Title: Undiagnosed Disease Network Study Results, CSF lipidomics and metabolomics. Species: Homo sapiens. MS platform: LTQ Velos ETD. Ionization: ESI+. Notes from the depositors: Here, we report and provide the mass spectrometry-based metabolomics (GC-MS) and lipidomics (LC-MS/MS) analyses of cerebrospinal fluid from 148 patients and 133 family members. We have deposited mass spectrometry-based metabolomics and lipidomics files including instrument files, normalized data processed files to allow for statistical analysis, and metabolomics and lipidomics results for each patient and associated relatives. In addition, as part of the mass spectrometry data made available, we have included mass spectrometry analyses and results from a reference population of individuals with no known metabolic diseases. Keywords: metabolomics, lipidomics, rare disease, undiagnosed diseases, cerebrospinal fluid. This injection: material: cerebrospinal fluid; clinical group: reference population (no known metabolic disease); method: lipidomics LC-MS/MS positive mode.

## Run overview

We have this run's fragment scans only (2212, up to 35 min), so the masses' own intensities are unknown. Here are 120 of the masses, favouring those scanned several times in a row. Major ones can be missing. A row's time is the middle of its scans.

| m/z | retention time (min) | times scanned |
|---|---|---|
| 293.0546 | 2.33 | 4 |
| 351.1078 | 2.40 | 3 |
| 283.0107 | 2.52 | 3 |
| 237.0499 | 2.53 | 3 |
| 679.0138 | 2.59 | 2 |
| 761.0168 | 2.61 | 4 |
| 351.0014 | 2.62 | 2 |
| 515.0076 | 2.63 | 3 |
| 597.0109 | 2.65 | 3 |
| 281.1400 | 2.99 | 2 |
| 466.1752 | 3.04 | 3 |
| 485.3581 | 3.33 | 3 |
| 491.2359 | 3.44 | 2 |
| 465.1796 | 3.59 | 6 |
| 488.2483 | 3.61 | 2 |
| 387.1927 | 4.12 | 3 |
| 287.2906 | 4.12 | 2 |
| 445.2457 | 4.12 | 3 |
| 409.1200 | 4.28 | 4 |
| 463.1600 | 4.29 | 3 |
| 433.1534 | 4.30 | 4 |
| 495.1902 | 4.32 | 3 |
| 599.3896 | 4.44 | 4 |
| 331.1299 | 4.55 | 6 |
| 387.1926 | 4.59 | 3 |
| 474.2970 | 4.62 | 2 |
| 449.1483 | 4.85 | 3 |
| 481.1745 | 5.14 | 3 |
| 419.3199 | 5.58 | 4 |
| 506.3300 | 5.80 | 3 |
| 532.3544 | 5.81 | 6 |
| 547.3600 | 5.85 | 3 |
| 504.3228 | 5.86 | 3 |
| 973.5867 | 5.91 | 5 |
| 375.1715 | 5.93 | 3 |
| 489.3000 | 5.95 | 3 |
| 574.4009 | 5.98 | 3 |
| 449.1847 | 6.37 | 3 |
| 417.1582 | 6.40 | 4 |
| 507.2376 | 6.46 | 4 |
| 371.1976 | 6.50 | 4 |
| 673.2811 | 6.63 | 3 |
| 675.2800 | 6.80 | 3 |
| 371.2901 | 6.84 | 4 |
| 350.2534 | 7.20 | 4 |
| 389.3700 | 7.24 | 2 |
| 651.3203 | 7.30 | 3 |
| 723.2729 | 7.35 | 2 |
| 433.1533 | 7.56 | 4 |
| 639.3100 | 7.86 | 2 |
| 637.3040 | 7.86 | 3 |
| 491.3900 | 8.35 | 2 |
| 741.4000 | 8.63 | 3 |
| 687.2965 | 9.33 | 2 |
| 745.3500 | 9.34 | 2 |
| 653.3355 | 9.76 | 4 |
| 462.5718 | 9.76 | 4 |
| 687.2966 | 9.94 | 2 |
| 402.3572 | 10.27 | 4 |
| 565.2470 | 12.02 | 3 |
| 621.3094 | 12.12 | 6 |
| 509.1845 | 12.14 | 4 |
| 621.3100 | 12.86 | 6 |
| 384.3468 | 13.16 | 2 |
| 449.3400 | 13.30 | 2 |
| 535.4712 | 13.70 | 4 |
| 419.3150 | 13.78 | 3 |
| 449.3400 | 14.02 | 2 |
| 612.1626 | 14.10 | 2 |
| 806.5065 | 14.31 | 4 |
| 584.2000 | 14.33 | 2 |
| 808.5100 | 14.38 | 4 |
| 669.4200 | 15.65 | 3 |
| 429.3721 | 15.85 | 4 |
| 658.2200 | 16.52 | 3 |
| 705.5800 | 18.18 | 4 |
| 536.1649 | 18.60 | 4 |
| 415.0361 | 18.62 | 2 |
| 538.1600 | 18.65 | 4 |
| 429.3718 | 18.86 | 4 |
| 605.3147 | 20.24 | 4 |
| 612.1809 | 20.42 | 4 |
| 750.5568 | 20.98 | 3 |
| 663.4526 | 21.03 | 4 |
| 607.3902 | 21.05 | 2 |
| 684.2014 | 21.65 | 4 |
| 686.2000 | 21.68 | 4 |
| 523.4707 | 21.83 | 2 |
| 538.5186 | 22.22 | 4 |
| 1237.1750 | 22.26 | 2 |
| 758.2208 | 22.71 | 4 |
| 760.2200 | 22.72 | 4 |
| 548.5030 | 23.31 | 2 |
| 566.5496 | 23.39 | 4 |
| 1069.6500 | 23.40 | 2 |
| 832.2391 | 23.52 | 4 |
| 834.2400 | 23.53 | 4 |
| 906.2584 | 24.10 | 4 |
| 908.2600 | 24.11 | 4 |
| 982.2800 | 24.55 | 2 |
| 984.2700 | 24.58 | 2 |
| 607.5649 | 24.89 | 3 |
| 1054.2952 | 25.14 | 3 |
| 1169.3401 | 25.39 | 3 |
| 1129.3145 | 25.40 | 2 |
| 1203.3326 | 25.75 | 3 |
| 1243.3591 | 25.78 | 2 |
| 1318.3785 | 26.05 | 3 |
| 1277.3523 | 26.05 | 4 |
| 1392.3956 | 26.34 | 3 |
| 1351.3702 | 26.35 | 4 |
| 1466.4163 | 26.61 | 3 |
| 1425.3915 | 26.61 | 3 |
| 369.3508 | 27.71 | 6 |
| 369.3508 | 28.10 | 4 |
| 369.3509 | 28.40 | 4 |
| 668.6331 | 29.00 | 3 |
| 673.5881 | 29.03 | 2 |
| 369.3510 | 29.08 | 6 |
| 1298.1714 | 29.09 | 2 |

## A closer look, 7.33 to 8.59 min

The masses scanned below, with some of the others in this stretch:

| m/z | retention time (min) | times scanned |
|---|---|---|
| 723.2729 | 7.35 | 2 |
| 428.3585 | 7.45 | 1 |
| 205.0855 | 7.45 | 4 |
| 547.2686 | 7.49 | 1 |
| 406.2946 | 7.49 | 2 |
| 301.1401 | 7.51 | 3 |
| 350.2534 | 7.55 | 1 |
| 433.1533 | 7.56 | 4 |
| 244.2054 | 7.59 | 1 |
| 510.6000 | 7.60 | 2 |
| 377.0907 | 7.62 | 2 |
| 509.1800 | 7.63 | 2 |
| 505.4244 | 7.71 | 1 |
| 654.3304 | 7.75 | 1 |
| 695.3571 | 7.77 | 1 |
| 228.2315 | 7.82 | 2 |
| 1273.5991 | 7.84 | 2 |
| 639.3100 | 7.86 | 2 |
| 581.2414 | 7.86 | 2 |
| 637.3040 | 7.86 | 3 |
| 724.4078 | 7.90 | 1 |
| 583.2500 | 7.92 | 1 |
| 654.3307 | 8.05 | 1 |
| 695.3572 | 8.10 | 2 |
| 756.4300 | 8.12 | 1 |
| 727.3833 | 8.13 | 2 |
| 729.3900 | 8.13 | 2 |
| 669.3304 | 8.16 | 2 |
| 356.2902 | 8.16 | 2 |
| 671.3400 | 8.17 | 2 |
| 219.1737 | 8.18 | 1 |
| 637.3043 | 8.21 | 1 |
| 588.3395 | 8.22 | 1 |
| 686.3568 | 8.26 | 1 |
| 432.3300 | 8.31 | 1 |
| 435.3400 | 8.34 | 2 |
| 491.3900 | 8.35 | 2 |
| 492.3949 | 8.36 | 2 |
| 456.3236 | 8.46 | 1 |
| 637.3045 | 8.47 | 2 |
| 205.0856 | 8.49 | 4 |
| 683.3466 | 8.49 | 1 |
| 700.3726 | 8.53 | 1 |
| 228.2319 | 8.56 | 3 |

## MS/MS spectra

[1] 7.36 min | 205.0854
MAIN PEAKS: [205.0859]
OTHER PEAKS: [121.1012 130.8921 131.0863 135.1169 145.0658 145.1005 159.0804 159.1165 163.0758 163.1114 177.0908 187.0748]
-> Ion formula C12H13O3+; adduct and structure open.
Annotated peaks: 121.1012 C9H13+ (loss of C3O3); 131.0863 C10H11+ (loss of C2H2O3); 145.0658 C10H9O+ (loss of C2H4O2); 159.0804 C11H11O+ (loss of CH2O2); 163.0758 C10H11O2+ (loss of C2H2O); 177.0908 C11H13O2+ (loss of CO); 187.0748 C12H11O2+ (loss of H2O); 205.0859 C12H13O3+ precursor

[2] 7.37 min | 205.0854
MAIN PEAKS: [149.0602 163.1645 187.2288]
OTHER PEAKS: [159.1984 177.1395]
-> Tentative composition C12H13O3+. A better scan would help confirm this.
Annotated peaks: 149.0602 C9H9O2+ (loss of C3H4O)

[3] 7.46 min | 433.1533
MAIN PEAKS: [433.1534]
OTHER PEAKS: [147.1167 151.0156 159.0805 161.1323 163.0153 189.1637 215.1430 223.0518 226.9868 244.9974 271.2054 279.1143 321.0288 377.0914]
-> Losses from the precursor: C4H8 to 377.0914. Candidate ion formulas, none certain: C20H25N4O5S+, score 0.21.

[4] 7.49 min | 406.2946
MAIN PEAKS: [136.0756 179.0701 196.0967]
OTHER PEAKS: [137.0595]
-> [M+H]+ of C24H39NO4; probably methyl 3-(4-hydroxyphenyl)-2-(tetradecanoylamino)propanoate, CCCCCCCCCCCCCC(=O)NC(Cc1ccc(O)cc1)C(=O)OC or a near isomer. Likely class: Carboxylic acids and derivatives.
Annotated peaks: 136.0756 C8H10NO+; 137.0595 C8H9O2+; 179.0701 C10H11O3+; 196.0967 C10H14NO3+

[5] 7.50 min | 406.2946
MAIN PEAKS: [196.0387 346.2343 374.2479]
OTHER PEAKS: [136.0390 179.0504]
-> Ion formula C24H40NO4+; adduct and structure open. A better scan would help confirm this.

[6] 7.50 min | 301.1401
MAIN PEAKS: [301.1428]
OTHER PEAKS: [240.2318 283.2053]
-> Ion formula C16H22NaO4+; adduct and structure open. This ion alone may not settle the call.

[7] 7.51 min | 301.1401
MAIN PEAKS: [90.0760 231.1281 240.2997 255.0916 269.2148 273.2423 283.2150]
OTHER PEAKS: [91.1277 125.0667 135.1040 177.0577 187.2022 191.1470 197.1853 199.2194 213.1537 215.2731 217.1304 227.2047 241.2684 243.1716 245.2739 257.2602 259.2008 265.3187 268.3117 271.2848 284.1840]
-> Tentative composition C16H22NaO4+. This ion alone may not settle the call.

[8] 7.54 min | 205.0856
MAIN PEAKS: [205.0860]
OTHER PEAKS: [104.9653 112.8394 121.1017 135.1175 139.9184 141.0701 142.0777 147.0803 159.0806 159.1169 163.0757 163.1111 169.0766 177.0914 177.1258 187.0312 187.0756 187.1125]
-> Tentative composition C12H13O3+.

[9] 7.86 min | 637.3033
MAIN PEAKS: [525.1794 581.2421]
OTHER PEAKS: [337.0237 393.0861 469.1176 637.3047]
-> Tentative composition C33H51O8P2+. This ion alone may not settle the call.
Annotated peaks: 393.0861 C15H23O8P2+; 469.1176 C21H27O8P2+; 525.1794 C25H35O8P2+; 581.2421 C29H43O8P2+ (loss of C4H8); 637.3047 C33H51O8P2+ precursor

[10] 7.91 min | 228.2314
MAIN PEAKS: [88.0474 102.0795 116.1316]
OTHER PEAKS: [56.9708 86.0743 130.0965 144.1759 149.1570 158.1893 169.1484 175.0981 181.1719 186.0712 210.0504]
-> Small ions: 158.1893 C10H24N+.

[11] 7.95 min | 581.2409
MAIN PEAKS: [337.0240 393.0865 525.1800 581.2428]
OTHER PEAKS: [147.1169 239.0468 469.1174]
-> Losses from the precursor: C4H8 to 525.1800. Candidate ion formulas, none certain: C23H42NaO15+, score 0.10.

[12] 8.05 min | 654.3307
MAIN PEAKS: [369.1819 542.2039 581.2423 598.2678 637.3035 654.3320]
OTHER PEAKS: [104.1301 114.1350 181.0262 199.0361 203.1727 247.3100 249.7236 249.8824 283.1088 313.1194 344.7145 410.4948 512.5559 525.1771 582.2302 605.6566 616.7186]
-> Tentative composition C33H54NO8P2+. A better scan would help confirm this.
Annotated peaks: 181.0262 C5H10O5P+; 283.1088 C14H20O4P+; 313.1194 C15H22O5P+; 369.1819 C19H30O5P+; 525.1771 C25H35O8P2+; 542.2039 C25H38NO8P2+; 581.2423 C29H43O8P2+ (loss of C4H11N); 598.2678 C29H46NO8P2+ (loss of C4H8); 637.3035 C33H51O8P2+ (loss of NH3); 654.3320 C33H54NO8P2+ precursor

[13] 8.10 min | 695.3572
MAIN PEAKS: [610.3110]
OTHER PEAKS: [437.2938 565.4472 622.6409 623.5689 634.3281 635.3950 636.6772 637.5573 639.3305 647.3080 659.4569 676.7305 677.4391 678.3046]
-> Tentative composition C35H57N2O8P2+. This ion alone may not settle the call.
Annotated peaks: 610.3110 C31H50NO7P2+ (loss of C4H7NO); 639.3305 C32H53N2O7P2+ (loss of C3H4O); 647.3080 C33H49N2O7P2+

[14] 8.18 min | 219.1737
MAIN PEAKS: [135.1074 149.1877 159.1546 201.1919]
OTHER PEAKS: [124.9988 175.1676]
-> Tentative composition C15H23O+. A better scan would help confirm this. Some main peaks are unassigned, so the spectrum may be mixed.

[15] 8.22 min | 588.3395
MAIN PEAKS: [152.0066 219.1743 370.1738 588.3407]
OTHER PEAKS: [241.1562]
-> [M+Na]+ of C33H47N3O5, probably CC(C)(C)c1cc(Cn2c(=O)[nH]c(=O)n(Cc3cc(C(C)(C)C)c(O)c(C(C)(C)C)c3)c2=O)cc(C(C)(C)C)c1O. Likely class: Benzene and substituted derivatives. A better scan would help confirm this.
Ranked candidates for C33H47N3O5 [M+Na]+: CC(C)(C)c1cc(Cn2c(=O)[nH]c(=O)n(Cc3cc(C(C)(C)C)c(O)c(C(C)(C)C)c3)c2=O)cc(C(C)(C)C)c1O 0.70; not listed 0.30
Annotated peaks: 152.0066 C3H3N3NaO3+; 588.3407 C33H47N3NaO5+ precursor

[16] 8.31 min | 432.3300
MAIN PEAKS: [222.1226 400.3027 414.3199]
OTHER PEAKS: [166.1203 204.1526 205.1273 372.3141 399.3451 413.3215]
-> Losses from the precursor: H2O to 414.3199, CH4O to 400.3027.

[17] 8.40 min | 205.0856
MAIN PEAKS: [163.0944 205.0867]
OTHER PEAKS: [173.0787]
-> Tentative composition C12H13O3+. A better scan would help confirm this. Some main peaks are unassigned, so the spectrum may be mixed.

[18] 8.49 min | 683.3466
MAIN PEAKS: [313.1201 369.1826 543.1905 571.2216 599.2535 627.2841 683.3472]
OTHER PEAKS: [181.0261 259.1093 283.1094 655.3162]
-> Tentative composition C35H57O9P2+. This ion alone may not settle the call.
Annotated peaks: 181.0261 C5H10O5P+; 259.1093 C12H20O4P+; 543.1905 C25H37O9P2+; 571.2216 C27H41O9P2+; 599.2535 C29H45O9P2+ (loss of C6H12); 627.2841 C31H49O9P2+ (loss of C4H8); 655.3162 C33H53O9P2+ (loss of C2H4); 683.3472 C35H57O9P2+ precursor

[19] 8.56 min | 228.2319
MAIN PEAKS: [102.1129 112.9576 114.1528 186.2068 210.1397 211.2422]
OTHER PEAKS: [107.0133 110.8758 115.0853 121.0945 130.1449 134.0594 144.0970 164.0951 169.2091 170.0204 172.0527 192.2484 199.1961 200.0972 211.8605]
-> Tentative composition C14H30NO+. A better scan would help confirm this.

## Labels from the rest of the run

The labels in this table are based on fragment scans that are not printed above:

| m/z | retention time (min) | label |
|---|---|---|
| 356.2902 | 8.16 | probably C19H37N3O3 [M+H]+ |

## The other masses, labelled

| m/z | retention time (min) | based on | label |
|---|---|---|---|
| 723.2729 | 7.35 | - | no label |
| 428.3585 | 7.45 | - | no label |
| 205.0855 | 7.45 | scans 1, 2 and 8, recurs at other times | C12H13O3+ (perhaps background, or a peak's tail) |
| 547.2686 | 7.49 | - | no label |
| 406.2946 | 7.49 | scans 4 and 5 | likely methyl 3-(4-hydroxyphenyl)-2-(tetradecanoylamino)propanoate or an isomer, C24H39NO4 [M+H]+ |
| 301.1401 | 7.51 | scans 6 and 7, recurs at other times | probably C16H22NaO4+ (perhaps background, or a peak's tail) |
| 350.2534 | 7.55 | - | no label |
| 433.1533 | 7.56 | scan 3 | no label |
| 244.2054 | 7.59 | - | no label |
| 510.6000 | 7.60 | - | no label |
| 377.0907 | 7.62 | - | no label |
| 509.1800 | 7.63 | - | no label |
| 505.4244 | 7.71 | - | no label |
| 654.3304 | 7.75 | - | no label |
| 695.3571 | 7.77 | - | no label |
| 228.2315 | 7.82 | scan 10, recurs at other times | no label (perhaps background, or a peak's tail) |
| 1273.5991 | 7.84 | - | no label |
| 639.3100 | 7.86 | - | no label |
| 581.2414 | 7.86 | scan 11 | no label |
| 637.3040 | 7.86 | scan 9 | tentatively C33H51O8P2+ |
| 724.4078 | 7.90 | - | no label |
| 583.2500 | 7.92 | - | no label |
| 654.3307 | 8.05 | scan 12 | tentatively C33H54NO8P2+ |
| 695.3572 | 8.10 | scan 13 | tentatively C35H57N2O8P2+ |
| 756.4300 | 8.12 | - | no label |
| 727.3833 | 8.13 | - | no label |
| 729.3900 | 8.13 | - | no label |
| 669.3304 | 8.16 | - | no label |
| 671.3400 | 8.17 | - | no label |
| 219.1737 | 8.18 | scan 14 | tentatively C15H23O+ (the spectrum may be mixed) |
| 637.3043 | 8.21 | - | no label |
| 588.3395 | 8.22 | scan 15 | likely CC(C)(C)c1cc(Cn2c(=O)[nH]c(=O)n(Cc3cc(C(C)(C)C)c(O)c(C(C)(C)C)c3)c2=O)cc(C(C)(C)C)c1O, C33H47N3O5 [M+Na]+, usually a lab contaminant |
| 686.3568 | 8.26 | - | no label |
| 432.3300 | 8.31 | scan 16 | no label |
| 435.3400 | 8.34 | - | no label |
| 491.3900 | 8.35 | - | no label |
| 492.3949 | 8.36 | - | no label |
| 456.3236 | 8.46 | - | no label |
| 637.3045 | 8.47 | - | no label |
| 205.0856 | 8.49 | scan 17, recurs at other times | tentatively C12H13O3+ (the spectrum may be mixed) (perhaps background, or a peak's tail) |
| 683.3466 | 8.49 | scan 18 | tentatively C35H57O9P2+ |
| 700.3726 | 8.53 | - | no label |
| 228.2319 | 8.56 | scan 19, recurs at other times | tentatively C14H30NO+ (perhaps background, or a peak's tail) |